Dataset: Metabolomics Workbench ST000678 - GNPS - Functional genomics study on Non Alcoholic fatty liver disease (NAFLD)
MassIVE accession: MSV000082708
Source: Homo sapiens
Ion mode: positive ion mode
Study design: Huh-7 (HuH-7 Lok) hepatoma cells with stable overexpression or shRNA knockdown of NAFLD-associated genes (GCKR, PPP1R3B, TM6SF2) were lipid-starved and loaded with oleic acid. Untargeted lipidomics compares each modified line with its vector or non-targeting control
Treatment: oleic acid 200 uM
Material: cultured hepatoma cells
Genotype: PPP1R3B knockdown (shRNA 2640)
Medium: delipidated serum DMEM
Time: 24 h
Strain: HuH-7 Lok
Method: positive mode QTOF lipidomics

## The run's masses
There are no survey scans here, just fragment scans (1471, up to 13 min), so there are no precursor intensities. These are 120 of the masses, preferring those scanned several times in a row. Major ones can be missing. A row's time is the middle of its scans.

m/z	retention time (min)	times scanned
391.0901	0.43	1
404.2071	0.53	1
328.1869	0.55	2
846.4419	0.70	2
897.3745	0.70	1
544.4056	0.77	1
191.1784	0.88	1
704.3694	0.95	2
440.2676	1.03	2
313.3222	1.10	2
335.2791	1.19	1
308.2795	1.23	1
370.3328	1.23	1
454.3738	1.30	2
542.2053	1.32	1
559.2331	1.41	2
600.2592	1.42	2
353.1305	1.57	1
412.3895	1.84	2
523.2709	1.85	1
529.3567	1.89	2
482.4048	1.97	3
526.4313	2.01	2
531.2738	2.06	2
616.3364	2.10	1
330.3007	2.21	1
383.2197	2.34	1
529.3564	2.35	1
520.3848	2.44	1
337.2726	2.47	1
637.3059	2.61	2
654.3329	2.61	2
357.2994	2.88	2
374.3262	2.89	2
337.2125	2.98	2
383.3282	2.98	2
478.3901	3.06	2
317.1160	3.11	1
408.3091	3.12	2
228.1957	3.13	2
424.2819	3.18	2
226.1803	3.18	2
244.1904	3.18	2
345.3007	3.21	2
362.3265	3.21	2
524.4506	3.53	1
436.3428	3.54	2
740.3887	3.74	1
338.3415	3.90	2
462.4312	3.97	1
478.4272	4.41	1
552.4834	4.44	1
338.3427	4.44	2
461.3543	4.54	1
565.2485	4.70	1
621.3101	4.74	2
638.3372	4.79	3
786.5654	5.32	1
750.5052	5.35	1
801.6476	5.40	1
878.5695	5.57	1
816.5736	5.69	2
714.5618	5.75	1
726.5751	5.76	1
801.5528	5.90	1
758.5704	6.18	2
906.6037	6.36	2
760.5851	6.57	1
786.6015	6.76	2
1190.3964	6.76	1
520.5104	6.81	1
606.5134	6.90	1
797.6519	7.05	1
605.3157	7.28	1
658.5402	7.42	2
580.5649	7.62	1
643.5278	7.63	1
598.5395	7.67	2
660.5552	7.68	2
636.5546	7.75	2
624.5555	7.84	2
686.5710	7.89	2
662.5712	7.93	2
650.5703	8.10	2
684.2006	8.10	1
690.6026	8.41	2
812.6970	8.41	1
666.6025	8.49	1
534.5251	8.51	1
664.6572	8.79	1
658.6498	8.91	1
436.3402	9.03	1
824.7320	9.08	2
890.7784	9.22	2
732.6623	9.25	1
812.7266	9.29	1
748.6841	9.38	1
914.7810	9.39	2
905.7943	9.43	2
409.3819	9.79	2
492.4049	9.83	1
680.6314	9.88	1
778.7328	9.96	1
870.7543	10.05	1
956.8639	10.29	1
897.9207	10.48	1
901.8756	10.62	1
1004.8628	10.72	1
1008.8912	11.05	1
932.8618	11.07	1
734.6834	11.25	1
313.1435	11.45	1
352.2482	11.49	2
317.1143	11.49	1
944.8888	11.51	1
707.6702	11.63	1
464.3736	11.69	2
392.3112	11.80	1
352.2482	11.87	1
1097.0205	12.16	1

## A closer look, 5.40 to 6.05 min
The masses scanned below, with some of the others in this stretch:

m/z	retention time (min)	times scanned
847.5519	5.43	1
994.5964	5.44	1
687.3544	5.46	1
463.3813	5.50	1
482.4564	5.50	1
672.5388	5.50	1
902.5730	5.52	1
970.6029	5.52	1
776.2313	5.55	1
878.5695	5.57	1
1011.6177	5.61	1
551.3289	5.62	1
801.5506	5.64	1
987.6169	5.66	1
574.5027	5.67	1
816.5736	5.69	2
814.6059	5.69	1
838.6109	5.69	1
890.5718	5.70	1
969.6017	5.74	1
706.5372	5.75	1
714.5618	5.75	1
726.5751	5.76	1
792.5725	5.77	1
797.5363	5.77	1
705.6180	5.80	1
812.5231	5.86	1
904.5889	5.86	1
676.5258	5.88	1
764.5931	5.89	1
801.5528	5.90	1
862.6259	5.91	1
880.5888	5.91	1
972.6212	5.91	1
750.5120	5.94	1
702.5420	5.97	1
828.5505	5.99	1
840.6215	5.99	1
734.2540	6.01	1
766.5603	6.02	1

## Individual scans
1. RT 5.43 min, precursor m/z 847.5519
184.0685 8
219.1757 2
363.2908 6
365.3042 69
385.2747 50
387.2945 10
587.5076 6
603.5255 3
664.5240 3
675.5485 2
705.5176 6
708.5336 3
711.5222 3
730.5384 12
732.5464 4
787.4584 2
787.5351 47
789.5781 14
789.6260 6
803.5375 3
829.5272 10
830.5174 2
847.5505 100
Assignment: Ion formula probably C48H80O10P+. This ion alone may not settle the call. Estimated probability 0.55.
Peaks: 363.2908: C23H39O3+ | 365.3042: C23H41O3+ | 385.2747: C25H37O3+ | 705.5176: C42H74O6P+ | 847.5505: C48H80O10P+ (precursor)

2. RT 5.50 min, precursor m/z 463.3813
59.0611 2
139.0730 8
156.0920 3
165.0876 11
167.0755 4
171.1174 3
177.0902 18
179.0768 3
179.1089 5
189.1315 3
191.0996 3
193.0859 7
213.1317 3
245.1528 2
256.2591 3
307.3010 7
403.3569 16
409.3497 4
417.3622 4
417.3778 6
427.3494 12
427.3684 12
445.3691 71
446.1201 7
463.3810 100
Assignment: Mass differences fit H2O to 445.3691. Candidate ion formulas, none certain: C29H51O4+, score 0.70. If right, neutral C29H50O4, [M+H]+. Under C29H51O4+: fragments: 445.3691 C29H49O3+, 403.3569 C27H47O2+, 307.3010 C21H39O+, 193.0859 C11H13O3+, 177.0902 C11H13O2+. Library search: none.

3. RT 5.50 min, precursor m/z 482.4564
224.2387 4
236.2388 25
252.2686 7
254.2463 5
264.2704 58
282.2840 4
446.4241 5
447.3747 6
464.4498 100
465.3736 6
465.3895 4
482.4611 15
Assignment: Ion formula C30H60NO3+; adduct and structure open. A better scan would help confirm this.

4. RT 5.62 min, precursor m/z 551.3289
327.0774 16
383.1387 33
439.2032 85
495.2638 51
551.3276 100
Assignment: Tentatively bis(2,4-ditert-butylphenyl) phenyl phosphate, CC(C)(C)c1ccc(OP(=O)(Oc2ccccc2)Oc2ccc(C(C)(C)C)cc2C(C)(C)C)c(C(C)(C)C)c1 (C34H47O4P, [M+H]+). Estimated probability 0.55. Likely class: Organic phosphoric acids and derivatives.
Possible structures for C34H47O4P [M+H]+ (probability): bis(2,4-ditert-butylphenyl) phenyl phosphate, CC(C)(C)c1ccc(OP(=O)(Oc2ccccc2)Oc2ccc(C(C)(C)C)cc2C(C)(C)C)c(C(C)(C)C)c1 55% | not listed 45%
Peaks: 327.0774: C18H16O4P+ | 383.1387: C22H24O4P+ | 439.2032: C26H32O4P+ | 495.2638: C30H40O4P+ (C4H8 lost) | 551.3276: C34H48O4P+ (precursor)

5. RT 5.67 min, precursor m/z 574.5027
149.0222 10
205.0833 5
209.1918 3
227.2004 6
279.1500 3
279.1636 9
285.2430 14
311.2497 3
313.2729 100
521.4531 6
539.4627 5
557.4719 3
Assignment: Candidate ion formulas, none certain: C33H68NO6+, score 0.70. If right, neutral C33H64O6, [M+NH4]+. Under C33H68NO6+: peaks explained: 539.4627 C33H63O5+, 521.4531 C33H61O4+, 313.2729 C19H37O3+, 285.2430 C17H33O3+, 227.2004 C14H27O2+. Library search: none.

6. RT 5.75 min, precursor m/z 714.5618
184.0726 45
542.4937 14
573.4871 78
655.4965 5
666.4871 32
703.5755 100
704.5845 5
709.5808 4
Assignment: Ion formula probably C38H79N2NaO6P+. What was isolated is the M+1 isotope of that ion.

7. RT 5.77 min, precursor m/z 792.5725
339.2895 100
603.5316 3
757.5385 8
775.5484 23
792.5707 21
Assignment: C42H83NO10P+; most likely C42H79O10P as [M+NH4]+. No structure assigned. Estimated probability 0.97. Likely class: Glycerophospholipids.
Peaks: 339.2895: C21H39O3+ | 757.5385: C42H78O9P+ (H2O + NH3 lost) | 775.5484: C42H80O10P+ (NH3 lost) | 792.5707: C42H83NO10P+ (precursor)

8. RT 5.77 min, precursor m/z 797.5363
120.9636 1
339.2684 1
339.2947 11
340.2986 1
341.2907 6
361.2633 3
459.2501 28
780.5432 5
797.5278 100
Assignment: Ion formula probably C42H79NaO10P+.
Peaks: 339.2684: C24H35O+ | 797.5278: C42H79NaO10P+ (precursor)

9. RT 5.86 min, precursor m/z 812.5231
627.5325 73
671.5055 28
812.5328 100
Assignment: phosphatidylethanolamine; PE 42:10; C47H74NO8P; [M+H]+.
Peaks: 627.5325: C41H71O4+ | 671.5055: C45H67O4+

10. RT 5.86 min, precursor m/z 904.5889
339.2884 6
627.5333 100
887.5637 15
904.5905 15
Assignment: C47H87NO13P+; most likely C47H83O13P as [M+NH4]+. No structure assigned. Estimated probability 1.00. Likely class: Glycerophospholipids.
Peaks: 339.2884: C21H39O3+ | 627.5333: C41H71O4+ | 887.5637: C47H84O13P+ (NH3 lost) | 904.5905: C47H87NO13P+ (precursor)

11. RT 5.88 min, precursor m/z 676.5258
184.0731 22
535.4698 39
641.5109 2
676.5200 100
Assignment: [M+H]+ of PC O-29:1, C37H74NO7P (rule-based lipid annotation).
Peaks: 184.0731: C5H15NO4P+ | 535.4698: C34H63O4+ | 676.5200: C37H75NO7P+ (precursor)

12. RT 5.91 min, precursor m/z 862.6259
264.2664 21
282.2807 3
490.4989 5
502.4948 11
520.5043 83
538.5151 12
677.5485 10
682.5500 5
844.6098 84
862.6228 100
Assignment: A weak lead: Hex2Cer 34:1;O2, C46H87NO13, [M+H]+.

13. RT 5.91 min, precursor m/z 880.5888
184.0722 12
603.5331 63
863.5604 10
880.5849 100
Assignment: C45H87NO13P+; most likely C45H83O13P as [M+NH4]+. No structure assigned. Estimated probability 0.99. Likely class: Glycerophospholipids.
Peaks: 184.0722: C5H15NO4P+ | 603.5331: C39H71O4+ | 863.5604: C45H84O13P+ (NH3 lost) | 880.5849: C45H87NO13P+ (precursor)

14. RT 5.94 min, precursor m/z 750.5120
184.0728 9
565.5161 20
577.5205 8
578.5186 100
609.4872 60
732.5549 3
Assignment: Ion formula C42H73NO8P+; adduct and structure open.

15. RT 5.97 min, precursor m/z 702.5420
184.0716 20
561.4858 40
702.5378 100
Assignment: Ion formula probably C39H77NO7P+. Estimated probability 0.82. Likely class: Glycerophospholipids.
Peaks: 561.4858: C36H65O4+ | 702.5378: C39H77NO7P+ (precursor)

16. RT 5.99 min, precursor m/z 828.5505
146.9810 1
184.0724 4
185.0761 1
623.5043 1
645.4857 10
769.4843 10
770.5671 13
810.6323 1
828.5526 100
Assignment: Ion formula C46H80NNaO8P+; adduct and structure open.

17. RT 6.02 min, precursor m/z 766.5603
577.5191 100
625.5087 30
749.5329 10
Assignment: Lipid: PG 34:1 (C40H77O10P, [M+NH4]+).
Peaks: 577.5191: C37H69O4+ | 749.5329: C40H78O10P+ (NH3 lost)

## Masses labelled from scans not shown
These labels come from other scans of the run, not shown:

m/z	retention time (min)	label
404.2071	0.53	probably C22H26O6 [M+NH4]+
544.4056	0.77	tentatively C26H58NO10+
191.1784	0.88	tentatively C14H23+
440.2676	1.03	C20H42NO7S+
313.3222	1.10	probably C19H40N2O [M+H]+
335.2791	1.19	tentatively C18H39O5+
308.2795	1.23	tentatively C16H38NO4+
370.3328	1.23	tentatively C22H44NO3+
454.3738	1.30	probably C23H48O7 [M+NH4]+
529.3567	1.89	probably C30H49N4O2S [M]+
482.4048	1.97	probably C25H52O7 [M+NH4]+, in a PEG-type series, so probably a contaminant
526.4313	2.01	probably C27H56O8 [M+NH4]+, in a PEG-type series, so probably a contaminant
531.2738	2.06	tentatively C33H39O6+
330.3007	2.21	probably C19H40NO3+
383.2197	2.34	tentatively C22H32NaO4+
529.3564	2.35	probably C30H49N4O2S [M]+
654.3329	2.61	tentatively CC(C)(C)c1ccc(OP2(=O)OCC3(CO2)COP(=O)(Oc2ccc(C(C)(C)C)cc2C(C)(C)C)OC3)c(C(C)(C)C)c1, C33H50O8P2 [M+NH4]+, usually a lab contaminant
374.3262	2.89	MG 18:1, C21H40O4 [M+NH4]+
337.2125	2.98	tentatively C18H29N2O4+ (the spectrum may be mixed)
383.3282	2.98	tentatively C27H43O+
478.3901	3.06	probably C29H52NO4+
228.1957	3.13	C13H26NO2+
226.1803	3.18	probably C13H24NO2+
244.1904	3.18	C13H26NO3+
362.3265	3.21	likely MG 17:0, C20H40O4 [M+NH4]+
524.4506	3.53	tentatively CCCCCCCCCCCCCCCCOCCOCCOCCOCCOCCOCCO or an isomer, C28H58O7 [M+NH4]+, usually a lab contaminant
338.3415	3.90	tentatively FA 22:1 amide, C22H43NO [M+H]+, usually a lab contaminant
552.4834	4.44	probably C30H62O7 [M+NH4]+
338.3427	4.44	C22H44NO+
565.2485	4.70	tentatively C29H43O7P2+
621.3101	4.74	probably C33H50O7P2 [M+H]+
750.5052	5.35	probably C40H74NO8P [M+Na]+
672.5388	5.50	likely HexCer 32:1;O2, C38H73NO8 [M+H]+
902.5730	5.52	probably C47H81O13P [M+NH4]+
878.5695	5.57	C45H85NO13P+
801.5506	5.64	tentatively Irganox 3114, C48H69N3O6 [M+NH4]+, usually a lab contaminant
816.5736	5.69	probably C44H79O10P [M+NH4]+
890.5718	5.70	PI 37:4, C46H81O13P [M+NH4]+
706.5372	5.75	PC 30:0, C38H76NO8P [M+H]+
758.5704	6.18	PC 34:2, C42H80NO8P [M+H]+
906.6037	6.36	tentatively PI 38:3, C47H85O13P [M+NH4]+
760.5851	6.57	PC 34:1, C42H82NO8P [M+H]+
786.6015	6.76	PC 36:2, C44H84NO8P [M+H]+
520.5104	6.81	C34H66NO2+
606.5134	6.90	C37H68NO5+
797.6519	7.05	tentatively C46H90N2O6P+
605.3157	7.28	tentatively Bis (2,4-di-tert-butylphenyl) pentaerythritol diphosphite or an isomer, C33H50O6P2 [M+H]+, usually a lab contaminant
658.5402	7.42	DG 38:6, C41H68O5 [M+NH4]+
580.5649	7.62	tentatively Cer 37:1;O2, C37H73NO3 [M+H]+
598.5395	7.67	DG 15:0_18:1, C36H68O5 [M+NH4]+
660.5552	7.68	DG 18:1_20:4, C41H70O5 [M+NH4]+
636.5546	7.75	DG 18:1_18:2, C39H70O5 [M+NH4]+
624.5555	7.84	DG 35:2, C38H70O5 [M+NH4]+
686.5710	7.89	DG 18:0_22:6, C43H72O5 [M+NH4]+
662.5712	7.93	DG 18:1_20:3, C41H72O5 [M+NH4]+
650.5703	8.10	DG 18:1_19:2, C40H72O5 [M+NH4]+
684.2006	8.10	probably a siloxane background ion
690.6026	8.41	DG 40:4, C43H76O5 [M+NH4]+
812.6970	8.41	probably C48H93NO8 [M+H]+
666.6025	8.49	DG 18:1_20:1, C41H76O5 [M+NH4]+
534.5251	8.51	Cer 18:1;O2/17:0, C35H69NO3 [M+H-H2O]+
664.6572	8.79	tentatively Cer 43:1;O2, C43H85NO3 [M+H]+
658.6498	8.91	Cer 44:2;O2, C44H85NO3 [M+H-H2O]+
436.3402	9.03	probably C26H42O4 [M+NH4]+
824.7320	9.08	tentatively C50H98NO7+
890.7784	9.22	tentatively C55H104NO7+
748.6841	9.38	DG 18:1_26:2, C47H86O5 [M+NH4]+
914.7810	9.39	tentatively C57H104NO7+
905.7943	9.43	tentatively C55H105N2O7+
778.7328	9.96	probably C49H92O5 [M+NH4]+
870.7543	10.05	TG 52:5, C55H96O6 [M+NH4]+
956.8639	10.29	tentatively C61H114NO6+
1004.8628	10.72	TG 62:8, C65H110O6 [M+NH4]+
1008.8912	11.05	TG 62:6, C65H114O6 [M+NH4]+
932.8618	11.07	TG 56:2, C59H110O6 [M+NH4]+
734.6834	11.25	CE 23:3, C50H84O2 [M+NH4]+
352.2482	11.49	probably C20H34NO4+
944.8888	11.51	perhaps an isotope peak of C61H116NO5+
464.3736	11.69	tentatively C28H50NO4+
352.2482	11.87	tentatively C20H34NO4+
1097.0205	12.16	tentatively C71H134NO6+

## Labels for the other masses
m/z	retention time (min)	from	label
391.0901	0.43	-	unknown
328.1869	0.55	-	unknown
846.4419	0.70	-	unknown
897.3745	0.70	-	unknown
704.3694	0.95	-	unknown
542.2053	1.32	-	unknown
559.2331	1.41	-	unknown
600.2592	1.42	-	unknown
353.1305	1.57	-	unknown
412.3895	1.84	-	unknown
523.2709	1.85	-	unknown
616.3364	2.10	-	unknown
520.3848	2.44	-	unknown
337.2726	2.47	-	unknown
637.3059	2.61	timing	probably [M+H]+ of the molecule that gives 654.3329 (C33H50O8P2), usually a lab contaminant
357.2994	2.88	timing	probably [M+H]+ of the molecule that gives 374.3262 (MG 18:1)
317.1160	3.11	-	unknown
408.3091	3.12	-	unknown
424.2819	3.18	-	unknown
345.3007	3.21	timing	probably [M+H]+ of the molecule that gives 362.3265 (likely MG 17:0)
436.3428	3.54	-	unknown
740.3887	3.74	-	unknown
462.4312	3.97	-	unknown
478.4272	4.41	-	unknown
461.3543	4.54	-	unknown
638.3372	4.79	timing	probably [M+NH4]+ of the molecule that gives 621.3101 (C33H50O7P2)
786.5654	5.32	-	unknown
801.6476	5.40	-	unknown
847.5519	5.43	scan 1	tentatively C48H80O10P+
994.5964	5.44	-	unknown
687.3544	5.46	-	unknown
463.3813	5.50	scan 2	unknown
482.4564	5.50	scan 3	probably C30H60NO3+
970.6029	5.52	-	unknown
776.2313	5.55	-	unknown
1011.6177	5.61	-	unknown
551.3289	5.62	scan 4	tentatively bis(2,4-ditert-butylphenyl) phenyl phosphate, C34H47O4P [M+H]+, usually a lab contaminant
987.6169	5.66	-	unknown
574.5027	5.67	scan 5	unknown
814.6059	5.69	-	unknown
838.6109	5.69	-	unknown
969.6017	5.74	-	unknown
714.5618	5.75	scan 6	perhaps an isotope peak of C38H79N2NaO6P+
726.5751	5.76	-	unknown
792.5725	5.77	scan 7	probably C42H79O10P [M+NH4]+
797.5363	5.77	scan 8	tentatively C42H79NaO10P+
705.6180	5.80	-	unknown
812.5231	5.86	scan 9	PE 42:10, C47H74NO8P [M+H]+
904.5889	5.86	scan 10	probably C47H83O13P [M+NH4]+
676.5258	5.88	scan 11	PC O-29:1, C37H74NO7P [M+H]+
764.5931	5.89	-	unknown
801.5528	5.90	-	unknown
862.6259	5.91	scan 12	tentatively Hex2Cer 34:1;O2, C46H87NO13 [M+H]+
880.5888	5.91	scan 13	probably C45H83O13P [M+NH4]+
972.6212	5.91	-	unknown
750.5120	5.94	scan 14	probably C42H73NO8P+
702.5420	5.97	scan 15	tentatively C39H77NO7P+
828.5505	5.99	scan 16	probably C46H80NNaO8P+
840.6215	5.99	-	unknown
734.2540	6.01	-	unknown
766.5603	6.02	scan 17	PG 34:1 or its isomer BMP, C40H77O10P [M+NH4]+
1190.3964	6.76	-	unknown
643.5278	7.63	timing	probably [M+H]+ of the molecule that gives 660.5552 (DG 18:1_20:4)
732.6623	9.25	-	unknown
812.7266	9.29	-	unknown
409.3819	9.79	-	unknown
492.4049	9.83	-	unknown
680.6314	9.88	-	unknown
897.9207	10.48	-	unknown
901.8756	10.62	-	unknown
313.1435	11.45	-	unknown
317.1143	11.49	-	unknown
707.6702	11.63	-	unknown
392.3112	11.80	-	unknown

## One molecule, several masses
- At 2.61 min, 2 masses probably come from one molecule, tentatively CC(C)(C)c1ccc(OP2(=O)OCC3(CO2)COP(=O)(Oc2ccc(C(C)(C)C)cc2C(C)(C)C)OC3)c(C(C)(C)C)c1 (C33H50O8P2), usually a lab contaminant: 654.3329 [M+NH4]+ and 637.3059 [M+H]+.
- At 2.89 min, 2 masses probably come from one molecule, MG 18:1 (C21H40O4): 374.3262 [M+NH4]+ and 357.2994 [M+H]+.
- At 3.21 min, 2 masses probably come from one molecule, likely MG 17:0 (C20H40O4): 362.3265 [M+NH4]+ and 345.3007 [M+H]+.
- At 4.74 min, 2 masses probably come from one molecule, C33H50O7P2: 621.3101 [M+H]+ and 638.3372 [M+NH4]+.
- At 7.68 min, 2 masses probably come from one molecule, DG 18:1_20:4 (C41H70O5): 660.5552 [M+NH4]+ and 643.5278 [M+H]+.